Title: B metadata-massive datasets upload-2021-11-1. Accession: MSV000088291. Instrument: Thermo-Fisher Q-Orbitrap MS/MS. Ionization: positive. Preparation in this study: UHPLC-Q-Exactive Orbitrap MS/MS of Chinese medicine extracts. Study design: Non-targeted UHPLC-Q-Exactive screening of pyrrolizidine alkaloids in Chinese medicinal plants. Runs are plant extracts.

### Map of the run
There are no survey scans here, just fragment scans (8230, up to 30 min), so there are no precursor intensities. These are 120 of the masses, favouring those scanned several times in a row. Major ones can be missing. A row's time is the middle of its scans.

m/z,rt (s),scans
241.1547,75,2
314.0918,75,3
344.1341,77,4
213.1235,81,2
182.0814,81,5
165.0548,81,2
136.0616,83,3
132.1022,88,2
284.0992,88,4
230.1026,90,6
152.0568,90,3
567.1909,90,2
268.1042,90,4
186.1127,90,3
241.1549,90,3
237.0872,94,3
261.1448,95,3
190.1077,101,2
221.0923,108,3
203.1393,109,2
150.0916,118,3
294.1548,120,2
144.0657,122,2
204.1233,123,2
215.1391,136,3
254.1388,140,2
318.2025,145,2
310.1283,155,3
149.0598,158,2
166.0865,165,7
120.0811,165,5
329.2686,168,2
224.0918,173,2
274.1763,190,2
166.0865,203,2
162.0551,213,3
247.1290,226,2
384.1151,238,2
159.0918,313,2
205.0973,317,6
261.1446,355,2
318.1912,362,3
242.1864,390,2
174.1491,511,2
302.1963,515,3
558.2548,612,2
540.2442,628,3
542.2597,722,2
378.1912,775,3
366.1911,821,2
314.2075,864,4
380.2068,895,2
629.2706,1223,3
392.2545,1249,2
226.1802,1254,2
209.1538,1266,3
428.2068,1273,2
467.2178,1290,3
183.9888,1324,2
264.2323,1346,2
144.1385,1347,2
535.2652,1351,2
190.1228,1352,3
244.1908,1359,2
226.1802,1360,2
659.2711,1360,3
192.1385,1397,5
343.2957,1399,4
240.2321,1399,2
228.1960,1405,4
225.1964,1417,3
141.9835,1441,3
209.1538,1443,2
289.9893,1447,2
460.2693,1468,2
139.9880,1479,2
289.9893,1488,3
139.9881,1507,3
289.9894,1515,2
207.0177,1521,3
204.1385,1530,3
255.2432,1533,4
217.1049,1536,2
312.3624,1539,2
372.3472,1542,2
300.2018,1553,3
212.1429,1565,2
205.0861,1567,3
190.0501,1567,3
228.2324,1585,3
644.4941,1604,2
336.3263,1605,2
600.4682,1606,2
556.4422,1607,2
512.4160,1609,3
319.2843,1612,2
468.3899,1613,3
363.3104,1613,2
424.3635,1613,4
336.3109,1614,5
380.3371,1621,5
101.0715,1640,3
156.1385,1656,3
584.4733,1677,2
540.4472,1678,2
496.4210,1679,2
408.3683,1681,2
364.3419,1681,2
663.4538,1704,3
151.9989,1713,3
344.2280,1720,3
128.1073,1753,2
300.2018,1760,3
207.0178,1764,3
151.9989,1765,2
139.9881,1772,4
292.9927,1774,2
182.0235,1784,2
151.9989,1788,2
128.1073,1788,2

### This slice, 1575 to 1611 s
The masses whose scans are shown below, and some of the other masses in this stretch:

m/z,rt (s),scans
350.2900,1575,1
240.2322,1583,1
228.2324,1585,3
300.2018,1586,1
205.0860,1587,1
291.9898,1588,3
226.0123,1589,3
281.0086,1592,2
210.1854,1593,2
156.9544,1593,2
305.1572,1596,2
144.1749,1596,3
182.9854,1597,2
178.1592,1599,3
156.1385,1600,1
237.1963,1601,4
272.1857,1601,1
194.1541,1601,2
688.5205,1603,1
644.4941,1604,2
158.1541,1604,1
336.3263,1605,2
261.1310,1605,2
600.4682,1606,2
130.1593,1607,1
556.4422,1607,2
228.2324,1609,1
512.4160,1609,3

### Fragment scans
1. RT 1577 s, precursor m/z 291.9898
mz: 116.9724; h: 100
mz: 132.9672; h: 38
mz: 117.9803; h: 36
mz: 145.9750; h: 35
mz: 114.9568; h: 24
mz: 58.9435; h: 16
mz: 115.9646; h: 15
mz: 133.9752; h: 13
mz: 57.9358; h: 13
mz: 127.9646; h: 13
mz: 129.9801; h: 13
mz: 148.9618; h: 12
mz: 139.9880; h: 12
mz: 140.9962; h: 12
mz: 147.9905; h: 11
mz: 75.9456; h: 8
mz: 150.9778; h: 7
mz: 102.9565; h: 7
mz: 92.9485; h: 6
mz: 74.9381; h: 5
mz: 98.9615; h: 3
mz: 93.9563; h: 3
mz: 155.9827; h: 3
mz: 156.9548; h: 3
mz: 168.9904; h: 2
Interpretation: Likely inorganic or metal-containing ion.

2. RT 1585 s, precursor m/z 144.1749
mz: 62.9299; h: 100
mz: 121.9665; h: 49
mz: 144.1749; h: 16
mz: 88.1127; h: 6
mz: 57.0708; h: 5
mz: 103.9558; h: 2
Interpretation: Best ion formula, uncertain: C9H22N+. Much of the strong signal is not assigned to this ion.

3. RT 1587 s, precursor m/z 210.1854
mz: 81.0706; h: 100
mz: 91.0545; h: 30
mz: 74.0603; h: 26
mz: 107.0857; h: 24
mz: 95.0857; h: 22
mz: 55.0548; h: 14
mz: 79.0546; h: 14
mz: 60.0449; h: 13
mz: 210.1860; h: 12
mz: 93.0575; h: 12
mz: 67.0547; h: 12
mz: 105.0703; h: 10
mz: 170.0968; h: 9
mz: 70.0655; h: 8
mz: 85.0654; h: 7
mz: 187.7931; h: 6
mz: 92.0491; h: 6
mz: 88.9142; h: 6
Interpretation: The ion is C13H24NO+.
Peak assignments:
- 210.1860 precursor
- 107.0857 C8H11+
- 105.0703 C8H9+
- 95.0857 C7H11+
- 93.0575 C6H7N+•
- 92.0491 C6H6N+
- 91.0545 C7H7+
- 85.0654 C5H9O+
- 81.0706 C6H9+
- 79.0546 C6H7+
- 74.0603 C3H8NO+
- 70.0655 C4H8N+
- 67.0547 C5H7+
- 60.0449 C2H6NO+
- 55.0548 C4H7+

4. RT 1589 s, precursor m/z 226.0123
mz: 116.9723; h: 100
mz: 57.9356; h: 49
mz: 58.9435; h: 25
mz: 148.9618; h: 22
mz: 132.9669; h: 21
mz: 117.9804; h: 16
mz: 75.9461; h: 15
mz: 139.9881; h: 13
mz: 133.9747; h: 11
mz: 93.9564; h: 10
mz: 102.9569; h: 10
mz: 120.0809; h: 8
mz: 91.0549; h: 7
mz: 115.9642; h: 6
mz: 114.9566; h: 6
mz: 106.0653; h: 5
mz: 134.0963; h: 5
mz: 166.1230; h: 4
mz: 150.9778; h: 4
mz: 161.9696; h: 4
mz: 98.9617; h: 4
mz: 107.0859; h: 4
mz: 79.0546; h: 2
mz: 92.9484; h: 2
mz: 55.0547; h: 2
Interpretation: Likely inorganic or metal-containing ion.

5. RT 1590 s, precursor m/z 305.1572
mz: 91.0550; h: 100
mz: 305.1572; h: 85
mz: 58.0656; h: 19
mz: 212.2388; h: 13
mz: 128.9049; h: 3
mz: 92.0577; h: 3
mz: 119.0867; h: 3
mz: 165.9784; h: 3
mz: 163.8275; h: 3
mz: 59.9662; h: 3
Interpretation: [M+Na]+ of C12H26O7, probably Hexaethylene glycol, OCCOCCOCCOCCOCCOCCO. Likely class: Organooxygen compounds. This ion alone may not settle the call.
Peak assignments:
- 305.1572 precursor
- 91.0550 C7H7+

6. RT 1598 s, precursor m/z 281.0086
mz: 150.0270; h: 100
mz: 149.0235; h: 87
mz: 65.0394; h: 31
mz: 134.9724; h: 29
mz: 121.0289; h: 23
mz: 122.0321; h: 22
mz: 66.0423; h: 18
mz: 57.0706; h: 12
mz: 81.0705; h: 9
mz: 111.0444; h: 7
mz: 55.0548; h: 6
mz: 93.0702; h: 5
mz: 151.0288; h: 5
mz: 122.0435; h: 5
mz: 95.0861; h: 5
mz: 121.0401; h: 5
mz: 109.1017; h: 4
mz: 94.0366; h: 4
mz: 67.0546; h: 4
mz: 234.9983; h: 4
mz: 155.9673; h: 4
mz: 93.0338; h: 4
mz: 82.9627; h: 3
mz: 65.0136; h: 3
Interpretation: Small ions: 55.0548 C4H7+. No formula scored well. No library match.

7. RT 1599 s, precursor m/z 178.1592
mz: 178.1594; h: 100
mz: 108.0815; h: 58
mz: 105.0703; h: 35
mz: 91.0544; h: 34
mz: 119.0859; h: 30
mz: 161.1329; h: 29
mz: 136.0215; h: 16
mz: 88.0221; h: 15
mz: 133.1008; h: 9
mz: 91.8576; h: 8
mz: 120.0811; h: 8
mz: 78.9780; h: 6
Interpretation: The ion is C12H20N+.
Peak assignments:
- 178.1594 precursor
- 161.1329 C12H17+ loss of NH3
- 133.1008 C10H13+ loss of C2H7N
- 120.0811 C8H10N+ loss of C4H10
- 119.0859 C9H11+ loss of C3H9N
- 108.0815 C7H10N+ loss of C5H10
- 105.0703 C8H9+ loss of C4H11N
- 91.0544 C7H7+ loss of C5H13N

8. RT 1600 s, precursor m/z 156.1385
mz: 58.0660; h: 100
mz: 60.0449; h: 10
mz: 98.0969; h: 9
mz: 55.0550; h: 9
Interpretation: Likely formula C9H17NO ([M+H]+, ion C9H18NO+).
Chance of each structure for C9H17NO [M+H]+:
- Triacetonamine, CC1(C)CC(=O)CC(C)(C)N1: 0.41
- none of these: 0.59
Peak assignments:
- 98.0969 C6H12N+ loss of C3H6O
- 60.0449 C2H6NO+ loss of C7H12
- 58.0660 C3H8N+ loss of C6H10O
- 55.0550 C4H7+

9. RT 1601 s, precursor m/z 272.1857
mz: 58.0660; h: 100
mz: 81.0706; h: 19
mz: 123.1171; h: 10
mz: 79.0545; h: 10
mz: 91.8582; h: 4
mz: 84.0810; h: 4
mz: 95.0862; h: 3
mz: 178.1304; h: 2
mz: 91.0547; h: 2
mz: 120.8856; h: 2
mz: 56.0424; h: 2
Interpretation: Likely formula C14H25NO4 ([M+H]+, ion C14H26NO4+). Likely class: Fatty Acyls.
Chance of each structure for C14H25NO4 [M+H]+:
- COC(=O)CCC(=O)OC1CC(C)(C)NC(C)(C)C1: 0.25
- CC1(C)CC(OC(=O)CCCC(=O)O)CC(C)(C)N1: 0.23
- CC(CC(=O)OC1CC(C)(C)NC(C)(C)C1)C(=O)O: 0.04
- none of these: 0.48
Peak assignments:
- 123.1171 C9H15+
- 81.0706 C6H9+
- 79.0545 C6H7+
- 58.0660 C3H8N+

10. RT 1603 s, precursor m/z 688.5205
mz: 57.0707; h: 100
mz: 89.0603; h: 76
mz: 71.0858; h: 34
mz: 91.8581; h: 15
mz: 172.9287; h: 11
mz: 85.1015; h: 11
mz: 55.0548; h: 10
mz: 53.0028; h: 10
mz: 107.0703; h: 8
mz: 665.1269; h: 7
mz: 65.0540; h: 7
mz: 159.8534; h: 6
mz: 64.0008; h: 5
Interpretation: Small ions: 107.0703 C4H11O3+, 89.0603 C4H9O2+, 85.1015 C6H13+, 71.0858 C5H11+, 55.0548 C4H7+. No formula scored well. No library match.

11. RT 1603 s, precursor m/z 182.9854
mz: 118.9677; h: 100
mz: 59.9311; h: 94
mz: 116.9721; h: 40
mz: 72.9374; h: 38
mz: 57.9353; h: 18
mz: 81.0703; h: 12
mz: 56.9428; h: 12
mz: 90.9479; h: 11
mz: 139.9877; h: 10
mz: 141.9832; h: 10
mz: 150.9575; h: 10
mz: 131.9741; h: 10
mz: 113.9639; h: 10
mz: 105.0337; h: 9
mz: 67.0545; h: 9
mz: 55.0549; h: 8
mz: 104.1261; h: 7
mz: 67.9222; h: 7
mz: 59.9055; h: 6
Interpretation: Likely inorganic or metal-containing ion.

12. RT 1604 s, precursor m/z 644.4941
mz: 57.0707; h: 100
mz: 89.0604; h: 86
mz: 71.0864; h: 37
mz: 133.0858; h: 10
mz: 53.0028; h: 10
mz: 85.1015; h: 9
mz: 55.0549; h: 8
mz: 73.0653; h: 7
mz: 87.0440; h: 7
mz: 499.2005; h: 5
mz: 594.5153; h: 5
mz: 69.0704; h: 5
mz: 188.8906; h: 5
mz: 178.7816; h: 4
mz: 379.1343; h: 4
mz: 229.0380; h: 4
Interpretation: Tentatively CCCCCCCCCCCCOCCOCCOCCOCCOCCOCCOCCOCCOCCOCCO or a related isomer (C32H66O11, [M+NH4]+). Likely class: Organooxygen compounds.
Peak assignments:
- 133.0858 C6H13O3+
- 89.0604 C4H9O2+
- 87.0440 C4H7O2+
- 85.1015 C6H13+
- 73.0653 C4H9O+
- 71.0864 C5H11+
- 69.0704 C5H9+
- 57.0707 C4H9+
- 55.0549 C4H7+
- 53.0028 C3HO+

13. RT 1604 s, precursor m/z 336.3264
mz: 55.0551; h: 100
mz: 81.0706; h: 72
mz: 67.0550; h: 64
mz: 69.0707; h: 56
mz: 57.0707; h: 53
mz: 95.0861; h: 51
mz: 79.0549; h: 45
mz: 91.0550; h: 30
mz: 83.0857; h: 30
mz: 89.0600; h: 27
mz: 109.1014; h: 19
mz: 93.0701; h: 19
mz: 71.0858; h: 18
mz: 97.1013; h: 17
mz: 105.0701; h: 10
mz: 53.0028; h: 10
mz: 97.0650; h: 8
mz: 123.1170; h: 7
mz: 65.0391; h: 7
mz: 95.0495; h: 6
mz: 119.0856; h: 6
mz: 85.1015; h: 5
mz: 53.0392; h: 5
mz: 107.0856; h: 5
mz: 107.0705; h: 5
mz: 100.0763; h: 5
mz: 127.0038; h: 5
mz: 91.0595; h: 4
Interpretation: The ion is C22H42NO+.
Peak assignments:
- 123.1170 C9H15+
- 119.0856 C9H11+
- 109.1014 C8H13+
- 107.0856 C8H11+
- 105.0701 C8H9+
- 100.0763 C5H10NO+
- 97.1013 C7H13+
- 97.0650 C6H9O+
- 95.0861 C7H11+
- 95.0495 C6H7O+
- 93.0701 C7H9+
- 91.0550 C7H7+
- 85.1015 C6H13+
- 83.0857 C6H11+
- 81.0706 C6H9+
- 79.0549 C6H7+
- 71.0858 C5H11+
- 69.0707 C5H9+
- 67.0550 C5H7+
- 65.0391 C5H5+
- 57.0707 C4H9+
- 55.0551 C4H7+
- 53.0392 C4H5+
- 53.0028 C3HO+

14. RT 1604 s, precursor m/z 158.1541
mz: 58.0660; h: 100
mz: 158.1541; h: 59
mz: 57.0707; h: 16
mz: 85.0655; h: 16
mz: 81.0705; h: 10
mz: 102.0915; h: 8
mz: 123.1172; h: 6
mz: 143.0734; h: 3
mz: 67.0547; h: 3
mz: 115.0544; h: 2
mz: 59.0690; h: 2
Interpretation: [M+H]+ of C9H19NO, probably 2,2,6,6-Tetramethyl-4-piperidinol, CC1(C)CC(O)CC(C)(C)N1.
Chance of each structure for C9H19NO [M+H]+:
- 2,2,6,6-Tetramethyl-4-piperidinol, CC1(C)CC(O)CC(C)(C)N1: 0.75
- none of these: 0.25
Peak assignments:
- 158.1541 precursor
- 123.1172 C9H15+ loss of H2O + NH3
- 102.0915 C5H12NO+ loss of C4H8
- 85.0655 C5H9O+ loss of C4H11N
- 81.0705 C6H9+
- 58.0660 C3H8N+
- 57.0707 C4H9+

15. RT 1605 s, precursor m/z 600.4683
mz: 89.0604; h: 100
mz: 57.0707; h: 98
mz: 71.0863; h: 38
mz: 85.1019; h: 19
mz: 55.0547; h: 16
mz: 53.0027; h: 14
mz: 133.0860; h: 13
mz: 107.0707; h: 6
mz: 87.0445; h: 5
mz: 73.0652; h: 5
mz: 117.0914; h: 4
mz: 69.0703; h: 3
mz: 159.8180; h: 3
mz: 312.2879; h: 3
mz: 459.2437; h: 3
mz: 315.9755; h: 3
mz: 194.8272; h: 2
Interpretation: Likely Polidocanol, CCCCCCCCCCCCOCCOCCOCCOCCOCCOCCOCCOCCOCCO or a close isomer (C30H62O10, [M+NH4]+). Likely class: Organooxygen compounds.
Peak assignments:
- 133.0860 C6H13O3+
- 107.0707 C4H11O3+
- 89.0604 C4H9O2+
- 87.0445 C4H7O2+
- 85.1019 C6H13+
- 73.0652 C4H9O+
- 71.0863 C5H11+
- 57.0707 C4H9+
- 55.0547 C4H7+
- 53.0027 C3HO+

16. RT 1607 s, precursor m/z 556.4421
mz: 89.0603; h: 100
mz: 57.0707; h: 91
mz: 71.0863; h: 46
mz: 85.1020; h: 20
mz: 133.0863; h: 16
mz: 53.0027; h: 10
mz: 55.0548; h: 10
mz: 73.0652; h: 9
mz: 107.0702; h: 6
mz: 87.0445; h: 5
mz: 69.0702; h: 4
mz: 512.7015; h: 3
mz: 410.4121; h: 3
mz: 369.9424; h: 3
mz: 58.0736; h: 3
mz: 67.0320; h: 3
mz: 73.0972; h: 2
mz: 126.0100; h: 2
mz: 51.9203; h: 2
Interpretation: Likely Octaethylene glycol monododecyl ether, CCCCCCCCCCCCOCCOCCOCCOCCOCCOCCOCCOCCO or a close isomer (C28H58O9, [M+NH4]+). Likely class: Organooxygen compounds.
Peak assignments:
- 133.0863 C6H13O3+
- 107.0702 C4H11O3+
- 89.0603 C4H9O2+
- 87.0445 C4H7O2+
- 85.1020 C6H13+
- 73.0652 C4H9O+
- 71.0863 C5H11+
- 69.0702 C5H9+
- 57.0707 C4H9+
- 55.0548 C4H7+
- 53.0027 C3HO+

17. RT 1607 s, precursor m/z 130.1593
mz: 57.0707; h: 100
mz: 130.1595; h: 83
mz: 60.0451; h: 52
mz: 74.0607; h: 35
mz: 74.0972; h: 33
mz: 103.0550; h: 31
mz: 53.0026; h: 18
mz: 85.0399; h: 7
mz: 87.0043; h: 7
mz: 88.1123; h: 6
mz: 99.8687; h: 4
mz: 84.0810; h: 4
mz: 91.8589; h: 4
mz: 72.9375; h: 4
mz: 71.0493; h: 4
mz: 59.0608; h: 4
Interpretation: The ion is C8H20N+.

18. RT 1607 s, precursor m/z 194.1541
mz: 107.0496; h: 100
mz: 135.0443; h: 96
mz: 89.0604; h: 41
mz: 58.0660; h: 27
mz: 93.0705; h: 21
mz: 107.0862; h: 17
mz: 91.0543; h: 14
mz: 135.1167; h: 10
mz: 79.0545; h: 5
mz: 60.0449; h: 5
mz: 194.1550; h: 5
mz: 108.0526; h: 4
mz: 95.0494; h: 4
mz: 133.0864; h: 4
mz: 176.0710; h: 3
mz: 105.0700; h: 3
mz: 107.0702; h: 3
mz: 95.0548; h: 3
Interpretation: The ion is C12H20NO+.
Peak assignments:
- 194.1550 precursor
- 135.1167 C10H15+ loss of C2H5NO
- 107.0862 C8H11+ loss of C4H9NO
- 107.0496 C7H7O+ loss of C5H13N
- 95.0494 C6H7O+ loss of C6H13N
- 93.0705 C7H9+
- 91.0543 C7H7+
- 79.0545 C6H7+
- 60.0449 C2H6NO+
- 58.0660 C3H8N+

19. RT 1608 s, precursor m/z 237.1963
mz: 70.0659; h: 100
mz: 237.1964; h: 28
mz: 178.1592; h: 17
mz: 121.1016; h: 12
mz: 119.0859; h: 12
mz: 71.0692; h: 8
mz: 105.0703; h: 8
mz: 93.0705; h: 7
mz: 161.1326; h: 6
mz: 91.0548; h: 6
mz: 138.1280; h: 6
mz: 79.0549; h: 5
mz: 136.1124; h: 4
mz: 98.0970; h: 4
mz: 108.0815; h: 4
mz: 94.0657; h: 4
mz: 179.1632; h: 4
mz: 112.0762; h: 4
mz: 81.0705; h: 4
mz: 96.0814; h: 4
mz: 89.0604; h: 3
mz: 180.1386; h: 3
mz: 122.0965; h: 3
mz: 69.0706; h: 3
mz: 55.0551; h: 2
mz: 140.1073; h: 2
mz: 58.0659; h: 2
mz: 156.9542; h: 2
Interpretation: Likely formula C14H24N2O ([M+H]+, ion C14H25N2O+).
Peak assignments:
- 237.1964 precursor
- 178.1592 C12H20N+ loss of C2H5NO
- 161.1326 C12H17+ loss of C2H8N2O
- 138.1280 C9H16N+ loss of C5H9NO
- 136.1124 C9H14N+
- 121.1016 C9H13+
- 119.0859 C9H11+
- 108.0815 C7H10N+
- 105.0703 C8H9+
- 98.0970 C6H12N+
- 93.0705 C7H9+
- 91.0548 C7H7+
- 79.0549 C6H7+
- 70.0659 C4H8N+

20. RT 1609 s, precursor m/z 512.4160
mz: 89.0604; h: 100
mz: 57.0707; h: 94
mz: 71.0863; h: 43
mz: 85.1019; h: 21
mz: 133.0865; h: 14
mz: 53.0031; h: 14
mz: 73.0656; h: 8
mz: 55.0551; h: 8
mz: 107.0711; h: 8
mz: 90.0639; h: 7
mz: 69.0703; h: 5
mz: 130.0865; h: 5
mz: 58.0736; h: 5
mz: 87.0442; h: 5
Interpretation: Tentatively Dodecylheptaglycol, CCCCCCCCCCCCOCCOCCOCCOCCOCCOCCOCCO or a related isomer (C26H54O8, [M+NH4]+). Likely class: Organooxygen compounds.
Peak assignments:
- 133.0865 C6H13O3+
- 107.0711 C4H11O3+
- 89.0604 C4H9O2+
- 87.0442 C4H7O2+
- 85.1019 C6H13+
- 73.0656 C4H9O+
- 71.0863 C5H11+
- 69.0703 C5H9+
- 57.0707 C4H9+
- 55.0551 C4H7+
- 53.0031 C3HO+

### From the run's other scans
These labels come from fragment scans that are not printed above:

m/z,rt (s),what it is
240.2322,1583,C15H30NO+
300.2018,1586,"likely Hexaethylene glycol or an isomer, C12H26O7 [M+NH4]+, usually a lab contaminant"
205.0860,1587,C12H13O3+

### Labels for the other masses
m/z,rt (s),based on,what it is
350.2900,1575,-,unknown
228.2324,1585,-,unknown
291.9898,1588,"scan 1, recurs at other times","probably an inorganic or metal-containing ion (perhaps background, or a peak's tail)"
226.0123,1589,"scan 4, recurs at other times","probably an inorganic or metal-containing ion (perhaps background, or a peak's tail)"
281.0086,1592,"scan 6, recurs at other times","unknown (perhaps background, or a peak's tail)"
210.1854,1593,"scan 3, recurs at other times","C13H24NO+ (perhaps background, or a peak's tail)"
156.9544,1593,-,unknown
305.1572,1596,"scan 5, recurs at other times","likely Hexaethylene glycol, C12H26O7 [M+Na]+, usually a lab contaminant (perhaps background, or a peak's tail)"
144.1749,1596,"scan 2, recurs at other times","tentatively C9H22N+ (the spectrum may be mixed) (perhaps background, or a peak's tail)"
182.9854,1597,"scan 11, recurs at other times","probably an inorganic or metal-containing ion (perhaps background, or a peak's tail)"
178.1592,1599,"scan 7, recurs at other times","C12H20N+ (perhaps background, or a peak's tail)"
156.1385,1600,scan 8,probably C9H17NO [M+H]+
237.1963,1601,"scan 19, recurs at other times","probably C14H24N2O [M+H]+ (perhaps background, or a peak's tail)"
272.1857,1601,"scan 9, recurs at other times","probably C14H25NO4 [M+H]+ (perhaps background, or a peak's tail)"
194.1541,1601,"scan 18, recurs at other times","C12H20NO+ (perhaps background, or a peak's tail)"
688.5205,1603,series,"likely a PEG-type polymer or detergent, in a series with steps of C2H4O"
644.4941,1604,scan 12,"tentatively CCCCCCCCCCCCOCCOCCOCCOCCOCCOCCOCCOCCOCCOCCO or an isomer, C32H66O11 [M+NH4]+, usually a lab contaminant"
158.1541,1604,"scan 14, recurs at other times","likely 2,2,6,6-Tetramethyl-4-piperidinol, C9H19NO [M+H]+, usually a lab contaminant (perhaps background, or a peak's tail)"
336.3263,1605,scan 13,C22H42NO+
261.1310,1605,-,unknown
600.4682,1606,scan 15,"likely Polidocanol or an isomer, C30H62O10 [M+NH4]+, usually a lab contaminant"
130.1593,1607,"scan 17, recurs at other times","probably C8H20N+ (perhaps background, or a peak's tail)"
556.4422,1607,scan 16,"likely Octaethylene glycol monododecyl ether or an isomer, C28H58O9 [M+NH4]+, usually a lab contaminant"
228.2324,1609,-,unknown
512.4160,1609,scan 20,"tentatively Dodecylheptaglycol or an isomer, C26H54O8 [M+NH4]+, usually a lab contaminant"